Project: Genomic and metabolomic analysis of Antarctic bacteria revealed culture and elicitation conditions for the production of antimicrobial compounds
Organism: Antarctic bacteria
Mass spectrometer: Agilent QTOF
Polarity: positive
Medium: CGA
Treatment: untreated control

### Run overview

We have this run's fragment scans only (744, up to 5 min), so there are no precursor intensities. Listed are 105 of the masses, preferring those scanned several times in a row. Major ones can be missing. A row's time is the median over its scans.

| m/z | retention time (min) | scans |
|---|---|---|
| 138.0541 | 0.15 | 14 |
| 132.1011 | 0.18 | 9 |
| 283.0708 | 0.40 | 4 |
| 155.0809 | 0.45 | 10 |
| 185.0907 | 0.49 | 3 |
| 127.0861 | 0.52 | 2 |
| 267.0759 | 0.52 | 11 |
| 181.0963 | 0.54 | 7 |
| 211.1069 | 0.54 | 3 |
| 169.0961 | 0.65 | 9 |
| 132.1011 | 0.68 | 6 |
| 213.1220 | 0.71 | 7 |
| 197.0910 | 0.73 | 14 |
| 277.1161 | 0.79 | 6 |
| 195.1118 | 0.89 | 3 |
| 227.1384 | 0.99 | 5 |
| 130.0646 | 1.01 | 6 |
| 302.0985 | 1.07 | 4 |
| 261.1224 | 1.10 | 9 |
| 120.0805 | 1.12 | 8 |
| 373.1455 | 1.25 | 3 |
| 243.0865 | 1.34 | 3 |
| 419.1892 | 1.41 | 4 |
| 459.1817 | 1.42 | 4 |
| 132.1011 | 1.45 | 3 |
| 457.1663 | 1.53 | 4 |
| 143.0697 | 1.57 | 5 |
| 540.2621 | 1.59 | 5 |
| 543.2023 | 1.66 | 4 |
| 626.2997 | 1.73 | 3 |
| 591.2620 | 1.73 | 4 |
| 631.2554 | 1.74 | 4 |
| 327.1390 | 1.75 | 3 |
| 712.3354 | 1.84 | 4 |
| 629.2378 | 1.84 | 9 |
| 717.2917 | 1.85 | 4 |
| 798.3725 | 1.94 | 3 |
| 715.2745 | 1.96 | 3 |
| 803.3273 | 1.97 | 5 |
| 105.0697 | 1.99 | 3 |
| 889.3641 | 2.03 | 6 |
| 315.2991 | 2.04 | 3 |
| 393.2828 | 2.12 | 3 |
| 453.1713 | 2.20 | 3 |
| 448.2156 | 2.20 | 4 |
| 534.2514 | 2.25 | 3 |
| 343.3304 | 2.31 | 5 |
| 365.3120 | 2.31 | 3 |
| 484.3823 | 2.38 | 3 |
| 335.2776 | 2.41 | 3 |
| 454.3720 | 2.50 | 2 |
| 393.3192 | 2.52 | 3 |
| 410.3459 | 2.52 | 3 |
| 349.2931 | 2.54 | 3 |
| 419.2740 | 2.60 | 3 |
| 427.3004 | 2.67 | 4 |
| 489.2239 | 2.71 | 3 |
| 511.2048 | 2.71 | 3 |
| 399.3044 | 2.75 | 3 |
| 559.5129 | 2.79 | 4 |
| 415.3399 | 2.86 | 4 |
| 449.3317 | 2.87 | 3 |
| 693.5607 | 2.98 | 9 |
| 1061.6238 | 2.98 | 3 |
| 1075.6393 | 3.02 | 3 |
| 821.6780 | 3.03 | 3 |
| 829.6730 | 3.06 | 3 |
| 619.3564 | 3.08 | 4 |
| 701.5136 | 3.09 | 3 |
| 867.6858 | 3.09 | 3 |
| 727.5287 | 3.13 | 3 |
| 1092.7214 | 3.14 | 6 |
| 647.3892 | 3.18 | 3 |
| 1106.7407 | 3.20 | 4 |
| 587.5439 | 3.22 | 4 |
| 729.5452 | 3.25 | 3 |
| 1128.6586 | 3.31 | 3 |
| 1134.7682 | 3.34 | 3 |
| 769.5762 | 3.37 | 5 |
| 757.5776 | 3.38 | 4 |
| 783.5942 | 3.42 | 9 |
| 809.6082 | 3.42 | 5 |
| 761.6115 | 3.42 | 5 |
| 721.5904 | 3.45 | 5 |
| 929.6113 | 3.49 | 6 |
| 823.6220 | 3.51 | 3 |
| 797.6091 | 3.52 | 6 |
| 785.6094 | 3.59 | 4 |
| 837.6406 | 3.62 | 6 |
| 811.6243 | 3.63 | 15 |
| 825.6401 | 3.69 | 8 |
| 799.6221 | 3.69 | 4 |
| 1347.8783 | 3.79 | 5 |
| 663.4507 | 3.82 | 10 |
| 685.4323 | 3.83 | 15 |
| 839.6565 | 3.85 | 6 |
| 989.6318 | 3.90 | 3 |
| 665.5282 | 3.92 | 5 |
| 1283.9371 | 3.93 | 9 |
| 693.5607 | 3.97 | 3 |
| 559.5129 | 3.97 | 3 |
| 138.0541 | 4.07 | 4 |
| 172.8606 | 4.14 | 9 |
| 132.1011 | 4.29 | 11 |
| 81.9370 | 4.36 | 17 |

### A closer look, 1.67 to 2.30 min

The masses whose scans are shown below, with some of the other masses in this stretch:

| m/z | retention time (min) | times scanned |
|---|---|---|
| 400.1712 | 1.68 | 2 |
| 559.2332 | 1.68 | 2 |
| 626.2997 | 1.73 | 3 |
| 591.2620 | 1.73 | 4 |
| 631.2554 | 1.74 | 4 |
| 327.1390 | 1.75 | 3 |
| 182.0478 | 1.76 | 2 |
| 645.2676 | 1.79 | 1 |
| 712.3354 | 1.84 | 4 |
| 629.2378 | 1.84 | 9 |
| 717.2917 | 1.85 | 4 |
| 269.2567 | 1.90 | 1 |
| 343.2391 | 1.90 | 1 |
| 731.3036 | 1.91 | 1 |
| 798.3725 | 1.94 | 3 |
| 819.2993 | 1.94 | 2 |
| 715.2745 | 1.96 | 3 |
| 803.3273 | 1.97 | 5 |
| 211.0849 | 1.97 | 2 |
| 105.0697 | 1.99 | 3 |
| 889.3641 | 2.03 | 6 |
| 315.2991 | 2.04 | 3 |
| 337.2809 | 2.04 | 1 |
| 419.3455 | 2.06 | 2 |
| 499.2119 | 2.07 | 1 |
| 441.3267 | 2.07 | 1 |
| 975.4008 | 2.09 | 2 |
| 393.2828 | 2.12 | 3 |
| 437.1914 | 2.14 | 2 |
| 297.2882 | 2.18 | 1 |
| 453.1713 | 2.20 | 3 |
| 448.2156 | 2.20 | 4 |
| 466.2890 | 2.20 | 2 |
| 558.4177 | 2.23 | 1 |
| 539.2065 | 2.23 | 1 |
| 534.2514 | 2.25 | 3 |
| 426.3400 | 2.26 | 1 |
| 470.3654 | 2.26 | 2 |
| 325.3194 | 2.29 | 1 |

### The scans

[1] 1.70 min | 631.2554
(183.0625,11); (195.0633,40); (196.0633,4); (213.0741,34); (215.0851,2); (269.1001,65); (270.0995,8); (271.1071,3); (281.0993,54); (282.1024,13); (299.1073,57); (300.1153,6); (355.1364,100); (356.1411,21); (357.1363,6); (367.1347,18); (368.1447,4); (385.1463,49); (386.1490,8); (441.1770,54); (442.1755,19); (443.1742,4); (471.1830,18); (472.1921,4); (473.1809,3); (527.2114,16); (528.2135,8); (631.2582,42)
Fragment formulas: 441.1770 C21H29O10+, 357.1363 C13H25O11+, 183.0625 C7H12NaO4+. Ion C27H44NaO15+, likely [M+Na]+ of C27H44O15; structure open. Confidence 0.99. Class: Carboxylic acids and derivatives.
Structure candidates for C27H44O15 [M+Na]+, most likely first:
CC(O)CC(=O)OC(C)CC(=O)OC(C)CC(=O)OC(C)CC(=O)OC(C)CC(=O)OC(C)CC(=O)OCC(O)CO (in silico) 0.16
CC(O)CC(=O)OC(C)CC(=O)OC(C)CC(=O)OCC(O)COC(=O)CC(C)OC(=O)CC(C)OC(=O)CC(C)O 0.04
something else 0.80

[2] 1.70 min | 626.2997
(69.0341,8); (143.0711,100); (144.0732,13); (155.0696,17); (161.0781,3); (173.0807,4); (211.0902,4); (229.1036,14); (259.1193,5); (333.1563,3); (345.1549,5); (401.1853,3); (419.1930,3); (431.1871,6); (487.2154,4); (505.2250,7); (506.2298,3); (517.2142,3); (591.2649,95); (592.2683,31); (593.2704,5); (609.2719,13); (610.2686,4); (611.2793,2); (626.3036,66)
Comes out with scan 1, and the two masses fit one molecule, C27H44O15, as [M+Na]+ there and [M+NH4]+ here. So this ion is probably C27H48NO15+.

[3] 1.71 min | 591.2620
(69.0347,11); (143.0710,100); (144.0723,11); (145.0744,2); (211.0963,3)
Best ion formula, uncertain: C27H43O14+. This scan alone may not settle the call. Confidence 0.81.

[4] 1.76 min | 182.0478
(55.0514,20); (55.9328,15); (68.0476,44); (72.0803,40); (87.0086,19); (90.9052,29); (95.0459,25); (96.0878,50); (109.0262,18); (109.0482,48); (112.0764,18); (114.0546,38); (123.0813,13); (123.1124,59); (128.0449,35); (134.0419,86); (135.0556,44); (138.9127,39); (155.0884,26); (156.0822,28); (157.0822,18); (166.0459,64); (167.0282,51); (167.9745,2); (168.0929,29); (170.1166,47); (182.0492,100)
Best ion formula, uncertain: C6H8N5S+. This scan alone may not settle the call. Much of the strong signal is not assigned to this ion.

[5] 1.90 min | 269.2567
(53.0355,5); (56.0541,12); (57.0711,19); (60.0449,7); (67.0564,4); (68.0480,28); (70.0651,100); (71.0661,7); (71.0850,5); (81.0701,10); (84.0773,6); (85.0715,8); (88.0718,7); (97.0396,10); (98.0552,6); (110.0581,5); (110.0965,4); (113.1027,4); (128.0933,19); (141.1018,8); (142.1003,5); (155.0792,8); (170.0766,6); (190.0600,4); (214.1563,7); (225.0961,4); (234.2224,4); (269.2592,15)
Formula candidates: C16H33N2O+ 0.54. The first would be C16H32N2O as [M+H]+. If C16H33N2O+: assigned ions: 141.1018 C7H13N2O+, 81.0701 C6H9+, 70.0651 C4H8N+, 68.0480 C4H6N+, 60.0449 C2H6NO+, 57.0711 C4H9+. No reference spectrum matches.

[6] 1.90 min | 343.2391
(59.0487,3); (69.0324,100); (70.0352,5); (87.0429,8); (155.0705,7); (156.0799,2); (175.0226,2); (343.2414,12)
Low-mass fragments fit 87.0429 C4H7O2+. Formula candidates: C18H35N2O2S+ 0.11. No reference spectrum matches.

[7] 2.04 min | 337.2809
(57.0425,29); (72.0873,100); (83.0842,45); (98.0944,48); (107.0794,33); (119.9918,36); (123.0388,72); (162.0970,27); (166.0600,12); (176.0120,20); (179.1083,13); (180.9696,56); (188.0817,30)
Ion formula C18H38N2NaO2+; adduct and structure open. This ion alone may not settle the call. Much of the strong signal is not assigned to this ion.

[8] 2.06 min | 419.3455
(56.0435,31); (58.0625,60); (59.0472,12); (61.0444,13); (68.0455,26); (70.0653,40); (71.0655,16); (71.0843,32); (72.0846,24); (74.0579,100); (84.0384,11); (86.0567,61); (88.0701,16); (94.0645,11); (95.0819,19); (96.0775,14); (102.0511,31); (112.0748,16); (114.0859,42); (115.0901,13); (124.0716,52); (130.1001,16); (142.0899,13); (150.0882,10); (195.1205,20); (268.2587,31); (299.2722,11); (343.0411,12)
Low-mass fragments fit 71.0843 C5H11+, 70.0653 C4H8N+. No formula scored well. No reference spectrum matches.

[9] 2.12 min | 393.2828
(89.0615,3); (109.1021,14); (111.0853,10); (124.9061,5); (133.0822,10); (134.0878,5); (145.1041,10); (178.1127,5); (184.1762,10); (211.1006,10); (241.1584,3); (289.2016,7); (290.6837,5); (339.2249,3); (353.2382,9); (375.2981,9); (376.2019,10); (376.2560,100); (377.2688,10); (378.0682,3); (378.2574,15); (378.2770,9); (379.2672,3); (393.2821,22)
Precursor loses NH3 to 376.2560. [M+NH4]+ of C21H33N3O3; best candidate, uncertain: CC(C)(C)C(=O)Nc1cc(NC(=O)C(C)(C)C)cc(NC(=O)C(C)(C)C)c1. Confidence 0.61. Class: Benzene and substituted derivatives. This scan alone may not settle the call.
Structure candidates for C21H33N3O3 [M+NH4]+, most likely first:
CC(C)(C)C(=O)Nc1cc(NC(=O)C(C)(C)C)cc(NC(=O)C(C)(C)C)c1 0.61
N-[3,5-bis(2-methylbutanoylamino)phenyl]-2-methylbutanamide, CCC(C)C(=O)Nc1cc(NC(=O)C(C)CC)cc(NC(=O)C(C)CC)c1 0.04
something else 0.35

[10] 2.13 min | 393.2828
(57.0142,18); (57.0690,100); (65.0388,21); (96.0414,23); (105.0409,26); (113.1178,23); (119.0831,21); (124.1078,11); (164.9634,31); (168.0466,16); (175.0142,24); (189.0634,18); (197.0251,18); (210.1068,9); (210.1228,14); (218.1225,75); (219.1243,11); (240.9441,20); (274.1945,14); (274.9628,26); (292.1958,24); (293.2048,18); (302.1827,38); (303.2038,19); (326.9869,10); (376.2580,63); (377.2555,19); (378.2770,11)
Precursor loses NH3 to 376.2580. Best ion formula, uncertain: C21H37N4O3+. This ion alone may not settle the call.

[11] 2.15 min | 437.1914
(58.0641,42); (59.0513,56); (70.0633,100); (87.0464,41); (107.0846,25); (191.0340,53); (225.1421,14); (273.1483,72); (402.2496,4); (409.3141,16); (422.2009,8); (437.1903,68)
Low-mass fragments fit 70.0633 C4H8N+, 58.0641 C3H8N+. No formula scored well. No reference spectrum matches.

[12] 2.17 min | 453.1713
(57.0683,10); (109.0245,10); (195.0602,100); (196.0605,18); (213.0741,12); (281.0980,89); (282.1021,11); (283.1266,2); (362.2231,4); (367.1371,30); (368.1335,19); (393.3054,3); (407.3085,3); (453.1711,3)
Assigned product ions: 281.0980 C12H18NaO6+, 195.0602 C8H12NaO4+, 109.0245 C4H6NaO2+, 57.0683 C4H9+. [M+Na]+ of C20H30O10; best candidate, uncertain: CC1CC(=O)OC(C)CC(=O)OC(C)CC(=O)OC(C)CC(=O)OC(C)CC(=O)O1. Confidence 0.50. Class: Carboxylic acids and derivatives.
Structure candidates for C20H30O10 [M+Na]+, most likely first:
CC1CC(=O)OC(C)CC(=O)OC(C)CC(=O)OC(C)CC(=O)OC(C)CC(=O)O1 0.50
CCC1OC(=O)C(CC)OC(=O)C(CC)OC(=O)C(CC)OC(=O)C(CC)OC1=O 0.04
something else 0.46

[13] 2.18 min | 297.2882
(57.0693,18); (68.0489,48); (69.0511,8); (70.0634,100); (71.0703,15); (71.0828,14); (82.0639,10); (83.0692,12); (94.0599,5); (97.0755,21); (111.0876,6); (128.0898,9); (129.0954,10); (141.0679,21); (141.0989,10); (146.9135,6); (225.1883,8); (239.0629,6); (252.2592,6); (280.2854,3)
Best ion formula, uncertain: C18H37N2O+. This ion alone may not settle the call. Confidence 0.89.

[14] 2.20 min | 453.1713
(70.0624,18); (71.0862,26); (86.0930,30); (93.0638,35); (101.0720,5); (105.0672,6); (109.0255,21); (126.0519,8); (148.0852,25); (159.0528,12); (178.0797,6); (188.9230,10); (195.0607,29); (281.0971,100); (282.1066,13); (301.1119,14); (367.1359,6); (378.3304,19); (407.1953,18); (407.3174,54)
Ion C20H30NaO10+, likely [M+Na]+ of C20H30O10; structure open. This scan alone may not settle the call. Confidence 0.92.
Structure candidates for C20H30O10 [M+Na]+, most likely first:
CC1CC(=O)OC(C)CC(=O)OC(C)CC(=O)OC(C)CC(=O)OC(C)CC(=O)O1 0.46
CCC1OC(=O)C(CC)OC(=O)C(CC)OC(=O)C(CC)OC(=O)C(CC)OC1=O 0.03
something else 0.51

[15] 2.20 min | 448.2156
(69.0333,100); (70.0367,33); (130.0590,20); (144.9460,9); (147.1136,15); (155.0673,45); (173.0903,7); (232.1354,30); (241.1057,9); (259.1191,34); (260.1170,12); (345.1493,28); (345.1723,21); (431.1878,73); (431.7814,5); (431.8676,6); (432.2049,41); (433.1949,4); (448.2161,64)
Appears at about the same time as scan 12, and the two masses fit one molecule, C20H30O10, as [M+Na]+ there and [M+NH4]+ here. So this ion is probably C20H34NO10+.
Structure candidates for C20H30O10 [M+NH4]+, most likely first:
CC1CC(=O)OC(C)CC(=O)OC(C)CC(=O)OC(C)CC(=O)OC(C)CC(=O)O1 0.42
something else 0.58

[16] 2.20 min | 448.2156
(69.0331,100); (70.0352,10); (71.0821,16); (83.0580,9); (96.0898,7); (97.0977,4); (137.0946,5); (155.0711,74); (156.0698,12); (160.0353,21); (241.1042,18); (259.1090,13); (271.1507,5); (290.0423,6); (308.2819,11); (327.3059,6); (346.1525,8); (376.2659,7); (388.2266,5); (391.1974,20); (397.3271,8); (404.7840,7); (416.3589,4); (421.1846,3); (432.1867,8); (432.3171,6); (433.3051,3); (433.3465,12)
Comes out with scan 12, and together they fit one molecule, C20H30O10, as [M+Na]+ there and [M+NH4]+ here. The ion is then C20H34NO10+.
Structure candidates for C20H30O10 [M+NH4]+, most likely first:
CC1CC(=O)OC(C)CC(=O)OC(C)CC(=O)OC(C)CC(=O)OC(C)CC(=O)O1 0.42
something else 0.58

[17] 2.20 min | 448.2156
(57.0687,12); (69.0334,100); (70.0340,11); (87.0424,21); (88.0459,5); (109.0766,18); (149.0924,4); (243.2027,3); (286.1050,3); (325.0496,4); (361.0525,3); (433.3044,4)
Comes out with scan 12, and the two masses fit one molecule, C20H30O10, as [M+Na]+ there and [M+NH4]+ here. That would make the ion C20H34NO10+.
Structure candidates for C20H30O10 [M+NH4]+, most likely first:
CC1CC(=O)OC(C)CC(=O)OC(C)CC(=O)OC(C)CC(=O)OC(C)CC(=O)O1 0.42
something else 0.58

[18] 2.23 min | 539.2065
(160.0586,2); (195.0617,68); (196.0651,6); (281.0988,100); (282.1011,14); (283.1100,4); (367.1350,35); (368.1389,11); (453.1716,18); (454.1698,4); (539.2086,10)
Ion formula C24H36NaO12+; adduct and structure open. Confidence 1.00.

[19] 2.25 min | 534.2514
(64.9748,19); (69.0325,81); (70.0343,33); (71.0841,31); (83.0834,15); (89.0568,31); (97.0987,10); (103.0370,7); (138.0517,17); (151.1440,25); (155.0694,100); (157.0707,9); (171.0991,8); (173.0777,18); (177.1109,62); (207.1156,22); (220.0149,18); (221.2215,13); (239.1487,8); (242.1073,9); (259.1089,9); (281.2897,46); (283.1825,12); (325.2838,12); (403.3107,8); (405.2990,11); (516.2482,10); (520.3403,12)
Ion C24H40NO12+, likely [M+NH4]+ of C24H36O12; structure open. This scan alone may not settle the call. Confidence 0.79.
Structure candidates for C24H36O12 [M+NH4]+, most likely first:
CC1CC(=O)OC(C)CC(=O)OC(C)CC(=O)OC(C)CC(=O)OC(C)CC(=O)OC(C)CC(=O)O1 0.29
something else 0.71

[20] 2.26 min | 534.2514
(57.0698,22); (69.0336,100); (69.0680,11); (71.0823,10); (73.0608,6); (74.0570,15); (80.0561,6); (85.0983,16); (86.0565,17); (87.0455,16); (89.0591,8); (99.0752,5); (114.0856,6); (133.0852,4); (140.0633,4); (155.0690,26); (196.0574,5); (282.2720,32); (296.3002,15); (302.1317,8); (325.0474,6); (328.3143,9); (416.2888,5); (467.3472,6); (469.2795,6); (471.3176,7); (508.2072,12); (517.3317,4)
Ion C24H40NO12+, likely [M+NH4]+ of C24H36O12; structure open. This scan alone may not settle the call. Confidence 0.79.
Structure candidates for C24H36O12 [M+NH4]+, most likely first:
CC1CC(=O)OC(C)CC(=O)OC(C)CC(=O)OC(C)CC(=O)OC(C)CC(=O)OC(C)CC(=O)O1 0.29
something else 0.71

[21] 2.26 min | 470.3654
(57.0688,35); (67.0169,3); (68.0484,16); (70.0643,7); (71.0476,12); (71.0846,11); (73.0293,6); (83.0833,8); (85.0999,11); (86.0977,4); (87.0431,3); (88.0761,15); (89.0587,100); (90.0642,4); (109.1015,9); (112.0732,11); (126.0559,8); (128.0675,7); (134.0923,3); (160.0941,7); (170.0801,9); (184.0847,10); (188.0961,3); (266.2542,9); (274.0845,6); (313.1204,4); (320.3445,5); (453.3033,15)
[M+NH4]+ of C23H48O8; best candidate, uncertain: CCCCCCCCCOCCOCCOCCOCCOCCOCCOCCO. This scan alone may not settle the call. Confidence 0.54.
Structure candidates for C23H48O8 [M+NH4]+, most likely first:
CCCCCCCCCOCCOCCOCCOCCOCCOCCOCCO 0.54
something else 0.46

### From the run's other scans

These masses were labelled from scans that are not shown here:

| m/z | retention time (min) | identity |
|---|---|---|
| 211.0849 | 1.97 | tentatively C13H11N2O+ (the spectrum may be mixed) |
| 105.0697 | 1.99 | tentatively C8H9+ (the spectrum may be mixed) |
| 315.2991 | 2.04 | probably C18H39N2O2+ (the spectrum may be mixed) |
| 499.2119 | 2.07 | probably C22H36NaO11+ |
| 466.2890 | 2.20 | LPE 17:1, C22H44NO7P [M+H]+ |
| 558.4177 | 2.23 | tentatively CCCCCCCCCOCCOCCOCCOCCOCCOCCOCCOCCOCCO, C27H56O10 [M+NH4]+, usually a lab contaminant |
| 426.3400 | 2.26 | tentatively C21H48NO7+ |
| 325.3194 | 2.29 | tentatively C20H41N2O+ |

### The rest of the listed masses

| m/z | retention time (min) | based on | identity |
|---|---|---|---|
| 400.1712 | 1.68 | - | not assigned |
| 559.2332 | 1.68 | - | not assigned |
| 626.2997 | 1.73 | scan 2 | probably C27H44O15 [M+NH4]+ |
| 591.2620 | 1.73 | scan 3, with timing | probably [M+H-H2O]+ of the molecule that gives 626.2997 (C27H44O15) |
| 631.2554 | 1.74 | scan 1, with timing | probably [M+Na]+ of the molecule that gives 626.2997 (C27H44O15) |
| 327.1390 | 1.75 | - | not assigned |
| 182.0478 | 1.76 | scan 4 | tentatively C6H8N5S+ (the spectrum may be mixed) |
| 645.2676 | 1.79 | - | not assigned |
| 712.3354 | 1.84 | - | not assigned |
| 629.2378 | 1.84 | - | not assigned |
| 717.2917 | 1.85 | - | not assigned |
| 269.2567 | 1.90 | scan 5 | not assigned |
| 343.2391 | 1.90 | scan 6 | not assigned |
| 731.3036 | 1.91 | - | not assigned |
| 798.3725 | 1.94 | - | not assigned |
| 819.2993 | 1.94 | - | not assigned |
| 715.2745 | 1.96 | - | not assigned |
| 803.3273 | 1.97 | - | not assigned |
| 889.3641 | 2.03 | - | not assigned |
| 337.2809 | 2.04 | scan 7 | probably C18H38N2NaO2+ (the spectrum may be mixed) |
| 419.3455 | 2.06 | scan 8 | not assigned |
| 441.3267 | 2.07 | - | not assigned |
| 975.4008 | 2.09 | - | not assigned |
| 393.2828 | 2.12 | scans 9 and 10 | tentatively CC(C)(C)C(=O)Nc1cc(NC(=O)C(C)(C)C)cc(NC(=O)C(C)(C)C)c1, C21H33N3O3 [M+NH4]+, usually a lab contaminant |
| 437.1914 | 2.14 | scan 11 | not assigned |
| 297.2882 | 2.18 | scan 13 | tentatively C18H37N2O+ |
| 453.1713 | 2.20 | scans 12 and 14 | tentatively CC1CC(=O)OC(C)CC(=O)OC(C)CC(=O)OC(C)CC(=O)OC(C)CC(=O)O1, C20H30O10 [M+Na]+, usually a lab contaminant |
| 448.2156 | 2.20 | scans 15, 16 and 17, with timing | probably [M+NH4]+ of the molecule that gives 453.1713 (C20H30O10), usually a lab contaminant |
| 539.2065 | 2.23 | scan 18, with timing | probably [M+Na]+ of the molecule that gives 534.2514 (C24H36O12) |
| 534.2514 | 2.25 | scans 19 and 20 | probably C24H36O12 [M+NH4]+ |
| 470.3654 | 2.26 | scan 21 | tentatively CCCCCCCCCOCCOCCOCCOCCOCCOCCOCCO, C23H48O8 [M+NH4]+, usually a lab contaminant |

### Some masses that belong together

- At 1.73 min, 3 masses probably come from one molecule, C27H44O15: 626.2997 [M+NH4]+, 631.2554 [M+Na]+ and 591.2620 [M+H-H2O]+.
- At 2.20 min, 2 masses probably come from one molecule, tentatively CC1CC(=O)OC(C)CC(=O)OC(C)CC(=O)OC(C)CC(=O)OC(C)CC(=O)O1 (C20H30O10), usually a lab contaminant: 453.1713 [M+Na]+ and 448.2156 [M+NH4]+.
- At 2.25 min, 2 masses probably come from one molecule, C24H36O12: 534.2514 [M+NH4]+ and 539.2065 [M+Na]+.